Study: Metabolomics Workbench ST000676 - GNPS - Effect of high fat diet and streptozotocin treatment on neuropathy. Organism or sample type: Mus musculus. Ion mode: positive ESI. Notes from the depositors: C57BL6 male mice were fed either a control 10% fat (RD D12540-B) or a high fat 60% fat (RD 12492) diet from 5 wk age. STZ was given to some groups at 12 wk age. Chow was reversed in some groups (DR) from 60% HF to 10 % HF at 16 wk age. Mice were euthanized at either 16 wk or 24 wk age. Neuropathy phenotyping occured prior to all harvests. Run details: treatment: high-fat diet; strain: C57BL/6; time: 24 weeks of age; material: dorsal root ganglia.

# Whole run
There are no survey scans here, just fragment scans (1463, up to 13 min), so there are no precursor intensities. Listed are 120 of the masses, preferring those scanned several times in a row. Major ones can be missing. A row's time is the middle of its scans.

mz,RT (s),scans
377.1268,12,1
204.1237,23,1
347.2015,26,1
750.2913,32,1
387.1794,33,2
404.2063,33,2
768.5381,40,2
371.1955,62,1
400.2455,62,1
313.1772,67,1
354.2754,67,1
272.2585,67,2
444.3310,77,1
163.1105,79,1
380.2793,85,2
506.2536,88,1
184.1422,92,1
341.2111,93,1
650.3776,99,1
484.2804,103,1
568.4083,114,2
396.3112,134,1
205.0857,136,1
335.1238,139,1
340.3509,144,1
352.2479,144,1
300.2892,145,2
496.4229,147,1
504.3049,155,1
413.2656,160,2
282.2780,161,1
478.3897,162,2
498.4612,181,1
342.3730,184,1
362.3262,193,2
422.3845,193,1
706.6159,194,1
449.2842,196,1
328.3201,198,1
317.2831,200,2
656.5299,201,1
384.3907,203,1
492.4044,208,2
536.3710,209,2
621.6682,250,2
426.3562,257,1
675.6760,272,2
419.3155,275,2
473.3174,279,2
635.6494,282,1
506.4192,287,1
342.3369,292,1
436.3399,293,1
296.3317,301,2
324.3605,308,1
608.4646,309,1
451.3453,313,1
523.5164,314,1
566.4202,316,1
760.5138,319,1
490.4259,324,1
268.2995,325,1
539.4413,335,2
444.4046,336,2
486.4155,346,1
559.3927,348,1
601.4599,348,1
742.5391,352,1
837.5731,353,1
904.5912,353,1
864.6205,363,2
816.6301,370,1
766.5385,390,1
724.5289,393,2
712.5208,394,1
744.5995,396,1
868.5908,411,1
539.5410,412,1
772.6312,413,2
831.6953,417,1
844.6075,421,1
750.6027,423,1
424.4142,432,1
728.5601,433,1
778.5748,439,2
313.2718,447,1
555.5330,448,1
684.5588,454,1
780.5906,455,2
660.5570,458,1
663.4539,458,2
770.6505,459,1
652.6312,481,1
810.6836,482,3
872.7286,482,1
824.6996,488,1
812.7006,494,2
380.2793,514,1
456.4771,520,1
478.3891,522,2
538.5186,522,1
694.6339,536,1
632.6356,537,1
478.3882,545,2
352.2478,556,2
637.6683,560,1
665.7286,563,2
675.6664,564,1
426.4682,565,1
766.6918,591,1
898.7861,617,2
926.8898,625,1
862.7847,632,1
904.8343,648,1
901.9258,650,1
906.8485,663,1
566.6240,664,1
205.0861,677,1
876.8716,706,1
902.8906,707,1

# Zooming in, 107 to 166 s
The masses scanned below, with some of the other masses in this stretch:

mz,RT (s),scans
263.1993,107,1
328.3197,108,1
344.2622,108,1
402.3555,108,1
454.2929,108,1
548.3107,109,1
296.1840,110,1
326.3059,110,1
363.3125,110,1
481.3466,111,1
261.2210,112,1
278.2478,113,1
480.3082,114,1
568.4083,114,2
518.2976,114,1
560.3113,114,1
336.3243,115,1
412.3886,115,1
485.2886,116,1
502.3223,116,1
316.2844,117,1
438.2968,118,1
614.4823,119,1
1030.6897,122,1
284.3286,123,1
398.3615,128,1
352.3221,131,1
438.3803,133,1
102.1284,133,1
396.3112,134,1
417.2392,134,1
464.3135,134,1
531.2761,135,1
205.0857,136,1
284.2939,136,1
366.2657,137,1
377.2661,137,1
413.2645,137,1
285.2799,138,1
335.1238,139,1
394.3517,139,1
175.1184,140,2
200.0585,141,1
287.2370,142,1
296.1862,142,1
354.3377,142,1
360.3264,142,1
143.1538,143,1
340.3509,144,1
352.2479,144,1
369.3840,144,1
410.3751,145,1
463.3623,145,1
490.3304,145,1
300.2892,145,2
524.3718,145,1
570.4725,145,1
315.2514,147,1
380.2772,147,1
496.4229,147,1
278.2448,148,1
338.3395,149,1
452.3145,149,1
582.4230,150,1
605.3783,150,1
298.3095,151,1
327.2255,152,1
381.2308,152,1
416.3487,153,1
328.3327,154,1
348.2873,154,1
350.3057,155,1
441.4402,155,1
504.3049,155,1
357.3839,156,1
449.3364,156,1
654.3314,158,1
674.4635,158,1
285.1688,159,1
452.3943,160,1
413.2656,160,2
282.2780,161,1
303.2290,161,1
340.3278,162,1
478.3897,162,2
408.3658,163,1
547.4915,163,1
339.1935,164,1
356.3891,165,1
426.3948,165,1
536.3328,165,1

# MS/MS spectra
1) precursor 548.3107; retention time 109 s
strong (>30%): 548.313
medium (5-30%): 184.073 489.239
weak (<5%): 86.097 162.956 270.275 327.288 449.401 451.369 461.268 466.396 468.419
Tentative formulas, best first: C25H52KNO7P+, score 0.27. Precursor loses C3H9N to 489.239.

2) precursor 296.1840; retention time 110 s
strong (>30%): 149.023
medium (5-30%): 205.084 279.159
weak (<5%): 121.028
Tentatively Dibutyl phthalate, CCCCOC(=O)c1ccccc1C(=O)OCCCC or a related isomer (C16H22O4, [M+NH4]+). Confidence 0.53. Class: Benzene and substituted derivatives.
Assigned peaks:
149.023 C8H5O3+
279.159 C16H23O4+ (NH3 lost)

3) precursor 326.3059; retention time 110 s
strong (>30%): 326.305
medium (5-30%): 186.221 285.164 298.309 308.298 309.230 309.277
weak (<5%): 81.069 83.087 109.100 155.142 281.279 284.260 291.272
Ion C20H40NO2+, likely [M+H]+ of C20H39NO2; structure open. Confidence 0.71.
Assigned peaks:
81.069 C6H9+
109.100 C8H13+
155.142 C10H19O+ (C10H21NO lost)
186.221 C12H28N+ (C8H12O2 lost)
298.309 C19H40NO+ (CO lost)
309.277 C20H37O2+ (NH3 lost)
326.305 C20H40NO2+ (precursor)

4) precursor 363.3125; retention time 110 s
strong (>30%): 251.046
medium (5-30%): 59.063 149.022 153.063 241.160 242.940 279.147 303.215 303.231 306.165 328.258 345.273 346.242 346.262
Tentative composition C20H43O5+. A better scan would help confirm this.

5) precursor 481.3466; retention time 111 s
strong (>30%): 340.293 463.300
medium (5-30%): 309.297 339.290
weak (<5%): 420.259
Tentative composition C24H51NO6P+. What was isolated is the M+1 isotope of that ion.

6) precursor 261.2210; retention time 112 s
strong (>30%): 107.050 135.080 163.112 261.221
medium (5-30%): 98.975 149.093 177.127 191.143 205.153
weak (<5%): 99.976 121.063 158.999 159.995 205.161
Composition C18H29O+; not identified further. Confidence 0.96.
Assigned peaks:
107.050 C7H7O+ (C11H22 lost)
135.080 C9H11O+ (C9H18 lost)
163.112 C11H15O+ (C7H14 lost)
177.127 C12H17O+ (C6H12 lost)
191.143 C13H19O+ (C5H10 lost)
261.221 C18H29O+ (precursor)

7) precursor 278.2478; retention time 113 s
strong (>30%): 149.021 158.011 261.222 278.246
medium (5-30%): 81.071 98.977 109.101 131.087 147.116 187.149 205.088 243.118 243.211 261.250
Composition C18H32NO+; not identified further. Another ion of the same compound would help confirm this.

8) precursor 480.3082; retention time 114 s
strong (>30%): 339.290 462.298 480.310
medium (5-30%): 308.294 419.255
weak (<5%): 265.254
lysophosphatidylethanolamine; LPE 18:1; C23H46NO7P; [M+H]+. Double-bond position and branching are not determined.
Assigned peaks:
308.294 C20H38NO+ (C3H9O6P lost)
339.290 C21H39O3+ (C2H8NO4P lost)
419.255 C21H40O6P+ (C2H7NO lost)
462.298 C23H45NO6P+ (H2O lost)
480.310 C23H47NO7P+ (precursor)

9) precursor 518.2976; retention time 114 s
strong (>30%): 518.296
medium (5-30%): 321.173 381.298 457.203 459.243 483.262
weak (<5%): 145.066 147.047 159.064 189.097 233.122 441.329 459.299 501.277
Precursor loses H2O + NH3 to 483.262.

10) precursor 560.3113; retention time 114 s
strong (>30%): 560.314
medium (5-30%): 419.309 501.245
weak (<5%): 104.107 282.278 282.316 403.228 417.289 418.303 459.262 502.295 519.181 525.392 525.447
Tentative composition C26H52KNO7P+. A better scan would help confirm this. Confidence 0.65.
Assigned peaks:
104.107 C5H14NO+
282.278 C18H36NO+
282.316 C19H40N+
417.289 C21H47KO3P+ (C5H5NO4 lost)
459.262 C22H45KO5P+ (C4H7NO2 lost)
560.314 C26H52KNO7P+ (precursor)

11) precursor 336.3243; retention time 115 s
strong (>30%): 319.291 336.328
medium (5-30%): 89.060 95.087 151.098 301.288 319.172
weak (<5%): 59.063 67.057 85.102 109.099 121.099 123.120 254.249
Tentative composition C22H42NO+.

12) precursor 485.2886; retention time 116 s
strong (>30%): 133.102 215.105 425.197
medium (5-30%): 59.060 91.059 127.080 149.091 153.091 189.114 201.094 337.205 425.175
Fragments with one fitting formula: 149.091 C5H13N2O3+, 133.102 C10H13+, 59.060 C2H7N2+.

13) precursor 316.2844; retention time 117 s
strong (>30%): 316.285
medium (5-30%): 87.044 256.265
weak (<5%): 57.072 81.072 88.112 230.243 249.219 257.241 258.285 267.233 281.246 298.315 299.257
Composition C18H38NO3+; not identified further. Confidence 1.00.
Chance of each structure for C18H37NO3 [M+H]+:
0.26 2-[dodecyl(2-hydroxyethyl)amino]ethyl acetate, CCCCCCCCCCCCN(CCO)CCOC(C)=O
0.74 something else
Assigned peaks:
87.044 C4H7O2+
256.265 C16H34NO+ (C2H4O2 lost)
267.233 C17H31O2+
281.246 C18H33O2+ (H2O + NH3 lost)
299.257 C18H35O3+ (NH3 lost)
316.285 C18H38NO3+ (precursor)

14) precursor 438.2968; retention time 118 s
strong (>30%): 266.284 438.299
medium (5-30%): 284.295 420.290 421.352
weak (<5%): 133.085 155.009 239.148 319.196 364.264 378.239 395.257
[M+H]+ of C21H44NO6P. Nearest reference: LPE O-16:1; the fit is partial. The chain is known only by its carbons and double bonds. Belongs to ether lysophosphatidylethanolamine.
Assigned peaks:
266.284 C18H36N+ (C3H9O6P lost)
284.295 C18H38NO+ (C3H7O5P lost)
420.290 C21H43NO5P+ (H2O lost)
438.299 C21H45NO6P+ (precursor)

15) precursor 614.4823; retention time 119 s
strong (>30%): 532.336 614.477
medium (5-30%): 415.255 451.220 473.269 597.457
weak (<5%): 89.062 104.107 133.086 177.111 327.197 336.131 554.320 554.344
Precursor loses NH3 to 597.457. Fragments with one fitting formula: 104.107 C5H14NO+.

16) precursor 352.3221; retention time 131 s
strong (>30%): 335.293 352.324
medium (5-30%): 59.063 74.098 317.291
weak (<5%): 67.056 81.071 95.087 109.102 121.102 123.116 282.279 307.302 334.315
Composition C22H42NO2+; not identified further. A better scan would help confirm this. Confidence 0.98.
Assigned peaks:
81.071 C6H9+
109.102 C8H13+
121.102 C9H13+
282.279 C18H36NO+ (C4H6O lost)
335.293 C22H39O2+ (NH3 lost)
352.324 C22H42NO2+ (precursor)

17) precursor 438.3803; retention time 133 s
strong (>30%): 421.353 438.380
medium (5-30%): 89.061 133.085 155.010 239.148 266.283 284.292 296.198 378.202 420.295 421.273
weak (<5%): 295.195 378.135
Ion C23H52NO6+, likely [M+NH4]+ of C23H48O6; structure open. Confidence 0.99. Class: Organooxygen compounds.
Assigned peaks:
239.148 C10H23O6+ (C13H29N lost)
421.353 C23H49O6+ (NH3 lost)
438.380 C23H52NO6+ (precursor)

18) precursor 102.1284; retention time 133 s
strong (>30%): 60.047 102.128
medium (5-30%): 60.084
Tentative composition C6H16N+.

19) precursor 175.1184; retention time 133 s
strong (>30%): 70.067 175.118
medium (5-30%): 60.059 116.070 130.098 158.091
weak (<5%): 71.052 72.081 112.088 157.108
Arginine, C6H14N4O2, [M+H]+, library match (level 2). SMILES N=C(N)NCCCC(N)C(=O)O. (Organic acids and derivatives > Carboxylic acids and derivatives).
Assigned peaks:
72.081 C4H10N+ (C2H5N3O2 lost)
112.088 C5H10N3+ (CH5NO2 lost)
116.070 C5H10NO2+ (CH5N3 lost)
130.098 C5H12N3O+ (CH3NO lost)
157.108 C6H13N4O+ (H2O lost)
158.091 C6H12N3O2+ (NH3 lost)
175.118 C6H15N4O2+ (precursor)

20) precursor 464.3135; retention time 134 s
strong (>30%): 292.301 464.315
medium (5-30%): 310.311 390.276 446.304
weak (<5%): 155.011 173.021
[M+H]+ of LPE O-18:2, C23H46NO6P. Confidence 0.95.
Assigned peaks:
292.301 C20H38N+ (C3H9O6P lost)
310.311 C20H40NO+ (C3H7O5P lost)
390.276 C20H41NO4P+ (C3H6O2 lost)
446.304 C23H45NO5P+ (H2O lost)
464.315 C23H47NO6P+ (precursor)

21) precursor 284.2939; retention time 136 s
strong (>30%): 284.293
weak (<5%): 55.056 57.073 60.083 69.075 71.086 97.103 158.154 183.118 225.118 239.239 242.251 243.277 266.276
Tentative composition C18H38NO+. May be an in-source fragment.

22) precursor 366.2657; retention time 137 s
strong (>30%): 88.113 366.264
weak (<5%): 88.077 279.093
Tentative composition C21H36NO4+. Confidence 0.85.
Assigned peaks:
88.113 C5H14N+
366.264 C21H36NO4+ (precursor)

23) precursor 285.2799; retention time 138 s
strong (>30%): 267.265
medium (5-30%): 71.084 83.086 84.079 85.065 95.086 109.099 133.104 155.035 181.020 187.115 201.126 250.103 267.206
Fragments with one fitting formula: 83.086 C6H11+.

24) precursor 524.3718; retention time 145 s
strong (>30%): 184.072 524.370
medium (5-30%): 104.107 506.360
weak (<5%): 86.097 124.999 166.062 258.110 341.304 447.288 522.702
[M+H]+ of LPC 18:0, C26H54NO7P (rule-based lipid annotation). The spectrum gives chain length, not branching or attachment site.
Assigned peaks:
104.107 C5H14NO+
124.999 C2H6O4P+
184.072 C5H15NO4P+
341.304 C21H41O3+ (C5H14NO4P lost)
506.360 C26H53NO6P+ (H2O lost)
524.370 C26H55NO7P+ (precursor)

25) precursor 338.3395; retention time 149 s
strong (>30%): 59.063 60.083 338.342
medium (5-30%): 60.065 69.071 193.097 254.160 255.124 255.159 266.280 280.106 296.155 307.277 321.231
Tentative composition C22H44NO+. This spectrum alone may not be enough to confirm it.

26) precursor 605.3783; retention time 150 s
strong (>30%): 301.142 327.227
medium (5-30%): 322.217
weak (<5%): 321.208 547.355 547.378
Tentative composition C31H58O9P+. Another ion of the same compound would help confirm this.

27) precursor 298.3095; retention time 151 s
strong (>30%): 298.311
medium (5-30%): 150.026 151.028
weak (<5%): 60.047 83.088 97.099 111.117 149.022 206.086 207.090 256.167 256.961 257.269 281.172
Tentative composition C19H40NO+. A better scan would help confirm this.

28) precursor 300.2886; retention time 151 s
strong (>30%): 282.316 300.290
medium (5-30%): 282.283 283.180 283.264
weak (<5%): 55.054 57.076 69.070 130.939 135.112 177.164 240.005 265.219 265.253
Tentative composition C18H38NO2+.

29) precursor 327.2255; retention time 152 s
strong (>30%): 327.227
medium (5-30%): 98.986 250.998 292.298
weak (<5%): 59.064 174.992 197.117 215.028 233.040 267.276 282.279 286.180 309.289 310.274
Unassigned.

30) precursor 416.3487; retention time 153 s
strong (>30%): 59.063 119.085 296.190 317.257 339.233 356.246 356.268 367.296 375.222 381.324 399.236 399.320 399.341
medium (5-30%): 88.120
Precursor loses NH3 to 399.320. Fragments with one fitting formula: 119.085 C9H11+.

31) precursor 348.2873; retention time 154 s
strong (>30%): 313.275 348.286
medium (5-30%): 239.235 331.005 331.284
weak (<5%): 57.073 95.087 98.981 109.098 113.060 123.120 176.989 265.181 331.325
Probably NAE 18:1, C20H39NO2, as [M+Na]+. Another ion of the same compound would help confirm this. Confidence 0.71.
Assigned peaks:
113.060 C6H9O2+
348.286 C20H39NNaO2+ (precursor)

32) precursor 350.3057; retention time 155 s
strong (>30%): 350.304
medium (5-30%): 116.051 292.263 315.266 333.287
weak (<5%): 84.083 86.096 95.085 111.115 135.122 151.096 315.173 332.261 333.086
Composition C22H40NO2+; not identified further.

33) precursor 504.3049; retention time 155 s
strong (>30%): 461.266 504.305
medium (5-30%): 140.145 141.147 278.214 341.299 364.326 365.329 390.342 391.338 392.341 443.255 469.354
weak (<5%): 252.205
Probably LPE 18:0, C23H48NO7P, as [M+Na]+.

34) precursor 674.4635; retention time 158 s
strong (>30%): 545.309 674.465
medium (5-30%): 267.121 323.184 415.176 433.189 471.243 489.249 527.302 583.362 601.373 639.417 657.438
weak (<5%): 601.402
[M+NH4]+ of C39H60O8, probably CC(C)(C)c1cc(CCC(=O)OCC(CO)(CO)COC(=O)CCc2cc(C(C)(C)C)c(O)c(C(C)(C)C)c2)cc(C(C)(C)C)c1O. Confidence 0.71. Class: Benzene and substituted derivatives.
Chance of each structure for C39H60O8 [M+NH4]+:
0.71 CC(C)(C)c1cc(CCC(=O)OCC(CO)(CO)COC(=O)CCc2cc(C(C)(C)C)c(O)c(C(C)(C)C)c2)cc(C(C)(C)C)c1O
0.29 something else
Assigned peaks:
267.121 C14H19O5+
323.184 C18H27O5+
489.249 C27H37O8+ (C12H27N lost)
545.309 C31H45O8+ (C8H19N lost)
601.373 C35H53O8+ (C4H11N lost)
657.438 C39H61O8+ (NH3 lost)
674.465 C39H64NO8+ (precursor)

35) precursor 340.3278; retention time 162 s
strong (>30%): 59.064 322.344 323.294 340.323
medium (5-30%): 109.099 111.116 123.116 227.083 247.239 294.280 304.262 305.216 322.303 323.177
Fragments with one fitting formula: 123.116 C9H15+, 111.116 C8H15+.

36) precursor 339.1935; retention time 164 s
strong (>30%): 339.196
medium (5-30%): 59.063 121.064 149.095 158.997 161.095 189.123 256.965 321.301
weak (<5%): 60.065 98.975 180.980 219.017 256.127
No annotation.

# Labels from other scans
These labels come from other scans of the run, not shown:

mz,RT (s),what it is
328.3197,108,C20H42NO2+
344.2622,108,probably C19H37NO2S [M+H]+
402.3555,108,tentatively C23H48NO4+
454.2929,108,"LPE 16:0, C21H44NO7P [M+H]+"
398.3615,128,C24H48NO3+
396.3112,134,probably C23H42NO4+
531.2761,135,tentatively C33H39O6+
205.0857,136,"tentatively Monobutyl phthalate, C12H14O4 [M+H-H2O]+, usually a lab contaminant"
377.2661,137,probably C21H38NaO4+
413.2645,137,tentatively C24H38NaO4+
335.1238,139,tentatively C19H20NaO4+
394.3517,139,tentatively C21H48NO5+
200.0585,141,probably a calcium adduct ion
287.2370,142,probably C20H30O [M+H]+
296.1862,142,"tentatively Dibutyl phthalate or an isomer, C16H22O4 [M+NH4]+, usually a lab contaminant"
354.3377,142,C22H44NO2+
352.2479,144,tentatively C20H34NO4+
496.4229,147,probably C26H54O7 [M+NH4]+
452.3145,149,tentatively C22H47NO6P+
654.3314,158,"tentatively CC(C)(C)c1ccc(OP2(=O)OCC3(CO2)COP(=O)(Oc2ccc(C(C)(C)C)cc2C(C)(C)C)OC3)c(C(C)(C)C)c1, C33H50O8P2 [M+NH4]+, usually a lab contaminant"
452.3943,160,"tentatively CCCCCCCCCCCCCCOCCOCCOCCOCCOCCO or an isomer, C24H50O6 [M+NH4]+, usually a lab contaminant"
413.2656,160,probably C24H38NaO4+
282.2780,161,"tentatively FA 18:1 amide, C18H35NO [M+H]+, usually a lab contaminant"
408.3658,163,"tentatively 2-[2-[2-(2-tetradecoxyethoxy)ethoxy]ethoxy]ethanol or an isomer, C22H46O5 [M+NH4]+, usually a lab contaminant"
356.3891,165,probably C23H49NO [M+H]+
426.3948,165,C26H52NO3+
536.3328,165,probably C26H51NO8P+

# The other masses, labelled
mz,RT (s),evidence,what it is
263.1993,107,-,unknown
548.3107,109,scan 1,unknown
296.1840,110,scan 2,"tentatively Dibutyl phthalate or an isomer, C16H22O4 [M+NH4]+, usually a lab contaminant"
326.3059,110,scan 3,probably C20H39NO2 [M+H]+
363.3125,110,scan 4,tentatively C20H43O5+
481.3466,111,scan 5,perhaps an isotope peak of C24H51NO6P+
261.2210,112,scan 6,C18H29O+
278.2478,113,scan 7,probably C18H32NO+
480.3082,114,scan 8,"LPE 18:1, C23H46NO7P [M+H]+"
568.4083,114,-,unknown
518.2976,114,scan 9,unknown
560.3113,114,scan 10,tentatively C26H52KNO7P+
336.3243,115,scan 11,tentatively C22H42NO+
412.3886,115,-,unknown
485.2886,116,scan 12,unknown
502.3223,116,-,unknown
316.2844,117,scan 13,C18H38NO3+
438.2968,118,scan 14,"tentatively LPE O-16:1 or an isomer, C21H44NO6P [M+H]+"
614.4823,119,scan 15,unknown
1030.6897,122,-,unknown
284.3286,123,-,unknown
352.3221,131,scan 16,probably C22H42NO2+
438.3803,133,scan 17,probably C23H48O6 [M+NH4]+
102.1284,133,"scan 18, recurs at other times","tentatively C6H16N+ (perhaps background, or a peak's tail)"
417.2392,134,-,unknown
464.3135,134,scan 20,"LPE O-18:2, C23H46NO6P [M+H]+"
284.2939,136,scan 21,tentatively C18H38NO+
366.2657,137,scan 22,tentatively C21H36NO4+
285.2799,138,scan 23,unknown
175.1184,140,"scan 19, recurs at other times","putatively Arginine, C6H14N4O2 [M+H]+ (perhaps background, or a peak's tail)"
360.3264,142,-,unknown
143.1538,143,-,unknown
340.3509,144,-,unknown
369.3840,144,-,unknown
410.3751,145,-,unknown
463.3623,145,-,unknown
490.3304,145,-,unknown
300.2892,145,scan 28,tentatively C18H38NO2+
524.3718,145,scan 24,"LPC 18:0, C26H54NO7P [M+H]+"
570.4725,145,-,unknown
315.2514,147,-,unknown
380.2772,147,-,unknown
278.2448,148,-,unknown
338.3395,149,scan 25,tentatively C22H44NO+
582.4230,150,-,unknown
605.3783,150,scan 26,tentatively C31H58O9P+
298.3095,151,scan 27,tentatively C19H40NO+
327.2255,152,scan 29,unknown
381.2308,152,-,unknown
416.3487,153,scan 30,unknown
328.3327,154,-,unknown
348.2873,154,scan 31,"likely NAE 18:1, C20H39NO2 [M+Na]+"
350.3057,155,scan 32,probably C22H40NO2+
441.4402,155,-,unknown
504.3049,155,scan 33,"likely LPE 18:0, C23H48NO7P [M+Na]+"
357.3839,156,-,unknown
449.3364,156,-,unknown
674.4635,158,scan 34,"likely CC(C)(C)c1cc(CCC(=O)OCC(CO)(CO)COC(=O)CCc2cc(C(C)(C)C)c(O)c(C(C)(C)C)c2)cc(C(C)(C)C)c1O, C39H60O8 [M+NH4]+, usually a lab contaminant"
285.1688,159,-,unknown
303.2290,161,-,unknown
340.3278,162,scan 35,unknown
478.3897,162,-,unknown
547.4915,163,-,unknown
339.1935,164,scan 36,unknown